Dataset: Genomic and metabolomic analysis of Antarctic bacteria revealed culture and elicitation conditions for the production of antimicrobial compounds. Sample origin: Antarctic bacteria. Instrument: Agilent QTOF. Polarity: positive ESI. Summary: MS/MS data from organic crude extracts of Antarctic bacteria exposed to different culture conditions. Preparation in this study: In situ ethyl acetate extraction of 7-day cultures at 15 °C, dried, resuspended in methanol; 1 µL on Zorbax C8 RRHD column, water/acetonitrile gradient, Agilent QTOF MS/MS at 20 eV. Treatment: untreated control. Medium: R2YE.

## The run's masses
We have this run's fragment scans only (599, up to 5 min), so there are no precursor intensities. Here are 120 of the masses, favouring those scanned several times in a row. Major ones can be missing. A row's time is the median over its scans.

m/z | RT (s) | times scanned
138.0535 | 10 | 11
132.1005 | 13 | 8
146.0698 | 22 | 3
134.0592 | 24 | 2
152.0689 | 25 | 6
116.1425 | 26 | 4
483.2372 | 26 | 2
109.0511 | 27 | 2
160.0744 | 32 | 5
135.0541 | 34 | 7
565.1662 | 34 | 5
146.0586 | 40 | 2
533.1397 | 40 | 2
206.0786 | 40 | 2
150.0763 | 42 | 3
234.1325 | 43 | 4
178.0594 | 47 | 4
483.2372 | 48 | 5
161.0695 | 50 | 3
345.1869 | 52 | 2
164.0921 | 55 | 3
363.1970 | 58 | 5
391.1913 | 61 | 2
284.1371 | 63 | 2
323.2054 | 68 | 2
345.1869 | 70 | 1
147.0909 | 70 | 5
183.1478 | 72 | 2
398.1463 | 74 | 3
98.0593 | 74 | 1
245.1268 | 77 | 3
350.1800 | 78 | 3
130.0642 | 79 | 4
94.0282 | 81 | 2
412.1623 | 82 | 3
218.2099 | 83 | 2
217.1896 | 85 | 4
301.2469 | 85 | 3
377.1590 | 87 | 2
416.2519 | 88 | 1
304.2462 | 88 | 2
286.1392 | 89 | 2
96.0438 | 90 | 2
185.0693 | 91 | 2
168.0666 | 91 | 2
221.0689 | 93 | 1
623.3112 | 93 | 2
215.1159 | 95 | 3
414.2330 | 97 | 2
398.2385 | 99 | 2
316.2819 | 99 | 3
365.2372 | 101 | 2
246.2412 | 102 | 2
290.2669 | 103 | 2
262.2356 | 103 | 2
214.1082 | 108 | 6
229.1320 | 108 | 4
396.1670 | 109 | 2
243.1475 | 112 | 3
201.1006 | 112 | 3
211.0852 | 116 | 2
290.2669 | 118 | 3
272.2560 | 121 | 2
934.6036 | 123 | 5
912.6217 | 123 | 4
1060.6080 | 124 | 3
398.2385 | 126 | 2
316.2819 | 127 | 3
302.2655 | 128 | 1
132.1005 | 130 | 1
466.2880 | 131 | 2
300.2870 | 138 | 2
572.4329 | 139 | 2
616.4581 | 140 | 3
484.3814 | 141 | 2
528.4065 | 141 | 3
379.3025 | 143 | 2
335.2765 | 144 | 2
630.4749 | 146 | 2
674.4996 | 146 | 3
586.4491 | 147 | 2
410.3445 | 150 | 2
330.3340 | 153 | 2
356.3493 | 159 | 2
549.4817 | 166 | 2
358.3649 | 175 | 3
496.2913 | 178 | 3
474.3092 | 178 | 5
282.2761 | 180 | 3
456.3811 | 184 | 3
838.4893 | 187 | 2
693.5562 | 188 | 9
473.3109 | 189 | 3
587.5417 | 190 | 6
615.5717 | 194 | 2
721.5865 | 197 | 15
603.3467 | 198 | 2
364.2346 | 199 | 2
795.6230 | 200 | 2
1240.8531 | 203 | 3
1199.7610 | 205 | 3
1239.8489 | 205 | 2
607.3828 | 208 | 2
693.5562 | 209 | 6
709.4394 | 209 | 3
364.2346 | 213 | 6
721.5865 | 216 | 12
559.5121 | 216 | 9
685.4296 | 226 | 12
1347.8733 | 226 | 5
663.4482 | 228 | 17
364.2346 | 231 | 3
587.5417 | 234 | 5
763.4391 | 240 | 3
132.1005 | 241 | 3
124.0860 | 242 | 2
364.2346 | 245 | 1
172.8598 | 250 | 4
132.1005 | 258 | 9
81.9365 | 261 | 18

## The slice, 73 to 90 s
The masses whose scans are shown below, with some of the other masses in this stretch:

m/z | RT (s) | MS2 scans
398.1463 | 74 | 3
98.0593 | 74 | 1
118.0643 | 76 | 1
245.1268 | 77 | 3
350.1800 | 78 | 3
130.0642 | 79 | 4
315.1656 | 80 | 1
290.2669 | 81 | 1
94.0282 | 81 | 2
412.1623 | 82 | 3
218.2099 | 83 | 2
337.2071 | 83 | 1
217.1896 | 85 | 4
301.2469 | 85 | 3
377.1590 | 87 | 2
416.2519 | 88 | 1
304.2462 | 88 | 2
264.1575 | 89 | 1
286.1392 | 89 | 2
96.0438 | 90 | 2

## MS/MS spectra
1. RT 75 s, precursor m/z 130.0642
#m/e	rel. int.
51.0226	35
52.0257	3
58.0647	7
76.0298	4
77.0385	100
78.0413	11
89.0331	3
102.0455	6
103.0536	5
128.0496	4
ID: Ion formula C9H8N+; adduct and structure open.
Peak formulas, by exact mass:
m/z 51.0226 C4H3+
m/z 77.0385 C6H5+
m/z 103.0536 C8H7+

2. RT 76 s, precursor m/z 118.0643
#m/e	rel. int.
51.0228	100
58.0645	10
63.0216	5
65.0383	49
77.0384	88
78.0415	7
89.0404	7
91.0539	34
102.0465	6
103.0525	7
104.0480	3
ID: Best ion formula, uncertain: C8H8N+. This scan alone may not settle the call.
Peak formulas, by exact mass:
m/z 51.0228 C4H3+
m/z 63.0216 C5H3+
m/z 65.0383 C5H5+
m/z 77.0384 C6H5+
m/z 91.0539 C7H7+

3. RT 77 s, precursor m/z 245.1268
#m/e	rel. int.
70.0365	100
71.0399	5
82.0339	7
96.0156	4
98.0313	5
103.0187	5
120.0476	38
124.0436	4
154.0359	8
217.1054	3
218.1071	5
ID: Best ion formula, uncertain: C14H17N2O2+. This scan alone may not settle the call.

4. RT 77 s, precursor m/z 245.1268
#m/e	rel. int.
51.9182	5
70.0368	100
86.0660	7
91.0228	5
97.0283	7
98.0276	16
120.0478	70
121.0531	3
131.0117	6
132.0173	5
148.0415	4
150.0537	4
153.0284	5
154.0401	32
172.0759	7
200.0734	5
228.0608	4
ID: Best ion formula, uncertain: C14H17N2O2+. This scan alone may not settle the call. Some main peaks are unassigned, so the spectrum may be mixed.

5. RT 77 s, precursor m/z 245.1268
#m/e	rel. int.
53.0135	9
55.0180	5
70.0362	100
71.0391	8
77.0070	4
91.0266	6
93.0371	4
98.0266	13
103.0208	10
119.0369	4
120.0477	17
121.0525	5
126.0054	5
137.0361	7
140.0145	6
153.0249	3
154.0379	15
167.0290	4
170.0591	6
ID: Best ion formula, uncertain: C14H17N2O2+. This scan alone may not settle the call. Some main peaks are unassigned, so the spectrum may be mixed.

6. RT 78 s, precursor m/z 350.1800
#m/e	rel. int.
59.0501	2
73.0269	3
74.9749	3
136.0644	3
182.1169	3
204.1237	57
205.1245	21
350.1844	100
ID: C16H24N5O4+; most likely C16H23N5O4 as [M+H]+. No structure assigned.
Peak formulas, by exact mass:
m/z 182.1169 C10H16NO2+
m/z 204.1237 C10H14N5+
m/z 350.1844 C16H24N5O4+ precursor

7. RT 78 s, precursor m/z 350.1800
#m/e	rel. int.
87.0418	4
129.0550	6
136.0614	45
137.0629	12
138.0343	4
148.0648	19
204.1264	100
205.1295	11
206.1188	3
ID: C16H24N5O4+; most likely C16H23N5O4 as [M+H]+. No structure assigned.
Peak formulas, by exact mass:
m/z 129.0550 C6H9O3+

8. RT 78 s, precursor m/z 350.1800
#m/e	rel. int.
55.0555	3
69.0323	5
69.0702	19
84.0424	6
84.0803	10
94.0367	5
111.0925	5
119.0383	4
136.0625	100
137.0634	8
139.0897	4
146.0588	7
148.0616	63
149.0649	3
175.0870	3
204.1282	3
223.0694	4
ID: C16H24N5O4+; most likely C16H23N5O4 as [M+H]+. No structure assigned.
Peak formulas, by exact mass:
m/z 69.0323 C4H5O+
m/z 69.0702 C5H9+
m/z 84.0803 C5H10N+
m/z 111.0925 C6H11N2+
m/z 146.0588 C9H8NO+
m/z 223.0694 C10H11N2O4+

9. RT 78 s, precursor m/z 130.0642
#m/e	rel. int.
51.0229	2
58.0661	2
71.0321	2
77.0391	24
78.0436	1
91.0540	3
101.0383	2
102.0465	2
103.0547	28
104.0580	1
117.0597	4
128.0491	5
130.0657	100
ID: Ion formula C9H8N+; adduct and structure open.
Peak formulas, by exact mass:
m/z 51.0229 C4H3+
m/z 77.0391 C6H5+
m/z 91.0540 C7H7+
m/z 101.0383 C8H5+
m/z 103.0547 C8H7+
m/z 130.0657 C9H8N+ precursor

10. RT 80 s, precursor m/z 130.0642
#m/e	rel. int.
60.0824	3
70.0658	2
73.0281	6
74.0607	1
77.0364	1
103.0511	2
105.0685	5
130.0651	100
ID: Ion formula C9H8N+; adduct and structure open. This scan alone may not settle the call.

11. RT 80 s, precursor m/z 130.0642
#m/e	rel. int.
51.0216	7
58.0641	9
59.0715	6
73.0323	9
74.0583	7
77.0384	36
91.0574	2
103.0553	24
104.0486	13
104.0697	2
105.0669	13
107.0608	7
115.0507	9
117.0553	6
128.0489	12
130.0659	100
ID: Ion formula C9H8N+; adduct and structure open.
Peak formulas, by exact mass:
m/z 51.0216 C4H3+
m/z 77.0384 C6H5+
m/z 103.0553 C8H7+
m/z 104.0486 C7H6N+
m/z 130.0659 C9H8N+ precursor

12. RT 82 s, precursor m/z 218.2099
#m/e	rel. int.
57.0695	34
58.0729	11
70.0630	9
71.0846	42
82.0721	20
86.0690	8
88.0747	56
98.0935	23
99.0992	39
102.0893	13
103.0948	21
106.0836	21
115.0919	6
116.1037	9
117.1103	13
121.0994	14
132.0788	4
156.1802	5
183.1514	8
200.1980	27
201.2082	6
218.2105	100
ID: C12H28NO2+; most likely C12H27NO2 as [M+H]+. No structure assigned.

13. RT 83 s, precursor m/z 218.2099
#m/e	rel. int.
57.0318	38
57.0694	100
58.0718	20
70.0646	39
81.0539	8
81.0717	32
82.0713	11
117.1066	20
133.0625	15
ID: Best ion formula, uncertain: C12H28NO2+.
Peak formulas, by exact mass:
m/z 57.0318 C3H5O+
m/z 57.0694 C4H9+
m/z 70.0646 C4H8N+

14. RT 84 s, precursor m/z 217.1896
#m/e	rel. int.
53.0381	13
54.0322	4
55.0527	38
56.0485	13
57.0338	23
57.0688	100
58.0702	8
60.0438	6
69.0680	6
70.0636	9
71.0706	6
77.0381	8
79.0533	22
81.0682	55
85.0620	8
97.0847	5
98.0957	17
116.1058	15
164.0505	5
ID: C11H25N2O2+; most likely C11H24N2O2 as [M+H]+. No structure assigned. This scan alone may not settle the call.
Peak formulas, by exact mass:
m/z 53.0381 C4H5+
m/z 54.0322 C3H4N+
m/z 55.0527 C4H7+
m/z 56.0485 C3H6N+
m/z 57.0338 C3H5O+
m/z 57.0688 C4H9+
m/z 60.0438 C2H6NO+
m/z 69.0680 C5H9+
m/z 70.0636 C4H8N+
m/z 77.0381 C6H5+
m/z 79.0533 C6H7+
m/z 81.0682 C6H9+
m/z 98.0957 C6H12N+
m/z 116.1058 C6H14NO+

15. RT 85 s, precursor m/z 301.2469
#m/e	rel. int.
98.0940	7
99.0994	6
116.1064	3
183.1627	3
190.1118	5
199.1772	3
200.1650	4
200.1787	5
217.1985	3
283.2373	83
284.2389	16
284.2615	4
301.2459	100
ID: C16H33N2O3+; most likely C16H32N2O3 as [M+H]+. No structure assigned. This scan alone may not settle the call.
Peak formulas, by exact mass:
m/z 200.1650 C11H22NO2+
m/z 283.2373 C16H31N2O2+
m/z 301.2459 C16H33N2O3+ precursor

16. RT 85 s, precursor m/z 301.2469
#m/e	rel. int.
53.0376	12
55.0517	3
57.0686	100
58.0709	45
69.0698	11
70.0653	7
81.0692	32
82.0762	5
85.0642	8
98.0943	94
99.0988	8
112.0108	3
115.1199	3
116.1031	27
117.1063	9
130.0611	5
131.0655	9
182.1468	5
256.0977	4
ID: Ion formula C16H33N2O3+; adduct and structure open. This scan alone may not settle the call.

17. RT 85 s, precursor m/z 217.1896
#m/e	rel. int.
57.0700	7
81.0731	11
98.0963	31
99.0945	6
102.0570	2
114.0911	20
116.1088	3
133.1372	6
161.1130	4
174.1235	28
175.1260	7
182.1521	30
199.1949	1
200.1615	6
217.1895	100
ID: C11H25N2O2+; most likely C11H24N2O2 as [M+H]+. No structure assigned. This scan alone may not settle the call.
Peak formulas, by exact mass:
m/z 57.0700 C4H9+
m/z 98.0963 C6H12N+
m/z 114.0911 C6H12NO+
m/z 182.1521 C11H20NO+
m/z 217.1895 C11H25N2O2+ precursor

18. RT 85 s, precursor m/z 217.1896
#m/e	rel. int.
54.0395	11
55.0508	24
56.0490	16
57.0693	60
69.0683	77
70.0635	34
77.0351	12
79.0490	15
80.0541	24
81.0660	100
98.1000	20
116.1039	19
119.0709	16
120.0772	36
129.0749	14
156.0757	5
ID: Ion formula C11H25N2O2+; adduct and structure open. This scan alone may not settle the call.

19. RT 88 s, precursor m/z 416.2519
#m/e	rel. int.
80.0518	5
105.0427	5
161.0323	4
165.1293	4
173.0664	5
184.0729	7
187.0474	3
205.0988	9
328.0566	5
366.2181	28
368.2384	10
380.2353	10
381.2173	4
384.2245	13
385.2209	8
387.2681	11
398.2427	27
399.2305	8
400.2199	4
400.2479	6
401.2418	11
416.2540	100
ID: Losses from the precursor: H2O to 398.2427, CH4O to 384.2245, H2O + NH3 to 381.2173. Ranked ion formulas (unconfirmed): C23H34N3O4+, score 0.61. The first would be C23H33N3O4 as [M+H]+. Under C23H34N3O4+: peaks explained: 400.2199 C22H30N3O4+, 399.2305 C23H31N2O4+, 398.2427 C23H32N3O3+, 384.2245 C22H30N3O3+, 381.2173 C23H29N2O3+, 380.2353 C23H30N3O2+, 366.2181 C22H28N3O2+, 205.0988 C16H13+.

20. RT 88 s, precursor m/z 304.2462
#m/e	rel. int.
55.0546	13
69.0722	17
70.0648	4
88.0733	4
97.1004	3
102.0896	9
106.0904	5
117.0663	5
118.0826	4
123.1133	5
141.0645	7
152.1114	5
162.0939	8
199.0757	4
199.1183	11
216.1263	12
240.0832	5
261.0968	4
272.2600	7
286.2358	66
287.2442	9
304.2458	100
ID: Best ion formula, uncertain: C16H34NO4+.
Peak formulas, by exact mass:
m/z 55.0546 C4H7+
m/z 70.0648 C4H8N+
m/z 97.1004 C7H13+
m/z 102.0896 C5H12NO+
m/z 286.2358 C16H32NO3+
m/z 304.2458 C16H34NO4+ precursor

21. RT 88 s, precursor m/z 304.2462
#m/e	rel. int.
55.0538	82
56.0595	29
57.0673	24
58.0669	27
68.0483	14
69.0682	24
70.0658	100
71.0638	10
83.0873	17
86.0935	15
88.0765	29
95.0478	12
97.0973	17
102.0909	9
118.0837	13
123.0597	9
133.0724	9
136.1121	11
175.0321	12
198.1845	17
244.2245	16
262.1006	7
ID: Losses from the precursor: C2H4O2 to 244.2245. Ranked ion formulas (unconfirmed): C16H34NO4+, score 0.51. Under C16H34NO4+: fragment formulas: 244.2245 C14H30NO2+, 198.1845 C12H24NO+, 95.0478 C6H7O+, 69.0682 C5H9+, 55.0538 C4H7+.

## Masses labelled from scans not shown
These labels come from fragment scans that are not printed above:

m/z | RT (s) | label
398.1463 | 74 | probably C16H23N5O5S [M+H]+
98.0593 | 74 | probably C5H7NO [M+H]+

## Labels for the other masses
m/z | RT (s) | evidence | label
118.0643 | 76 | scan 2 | tentatively C8H8N+
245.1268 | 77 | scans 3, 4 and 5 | tentatively C14H17N2O2+
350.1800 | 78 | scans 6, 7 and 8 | probably C16H23N5O4 [M+H]+
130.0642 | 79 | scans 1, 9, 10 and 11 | C9H8N+
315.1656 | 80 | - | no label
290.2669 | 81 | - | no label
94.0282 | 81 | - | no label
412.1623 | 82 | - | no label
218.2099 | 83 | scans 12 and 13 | probably C12H27NO2 [M+H]+
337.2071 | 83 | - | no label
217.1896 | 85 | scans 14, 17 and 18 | probably C11H24N2O2 [M+H]+
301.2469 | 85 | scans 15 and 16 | probably C16H32N2O3 [M+H]+
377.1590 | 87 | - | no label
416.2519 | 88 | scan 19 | no label
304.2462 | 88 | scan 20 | tentatively C16H34NO4+
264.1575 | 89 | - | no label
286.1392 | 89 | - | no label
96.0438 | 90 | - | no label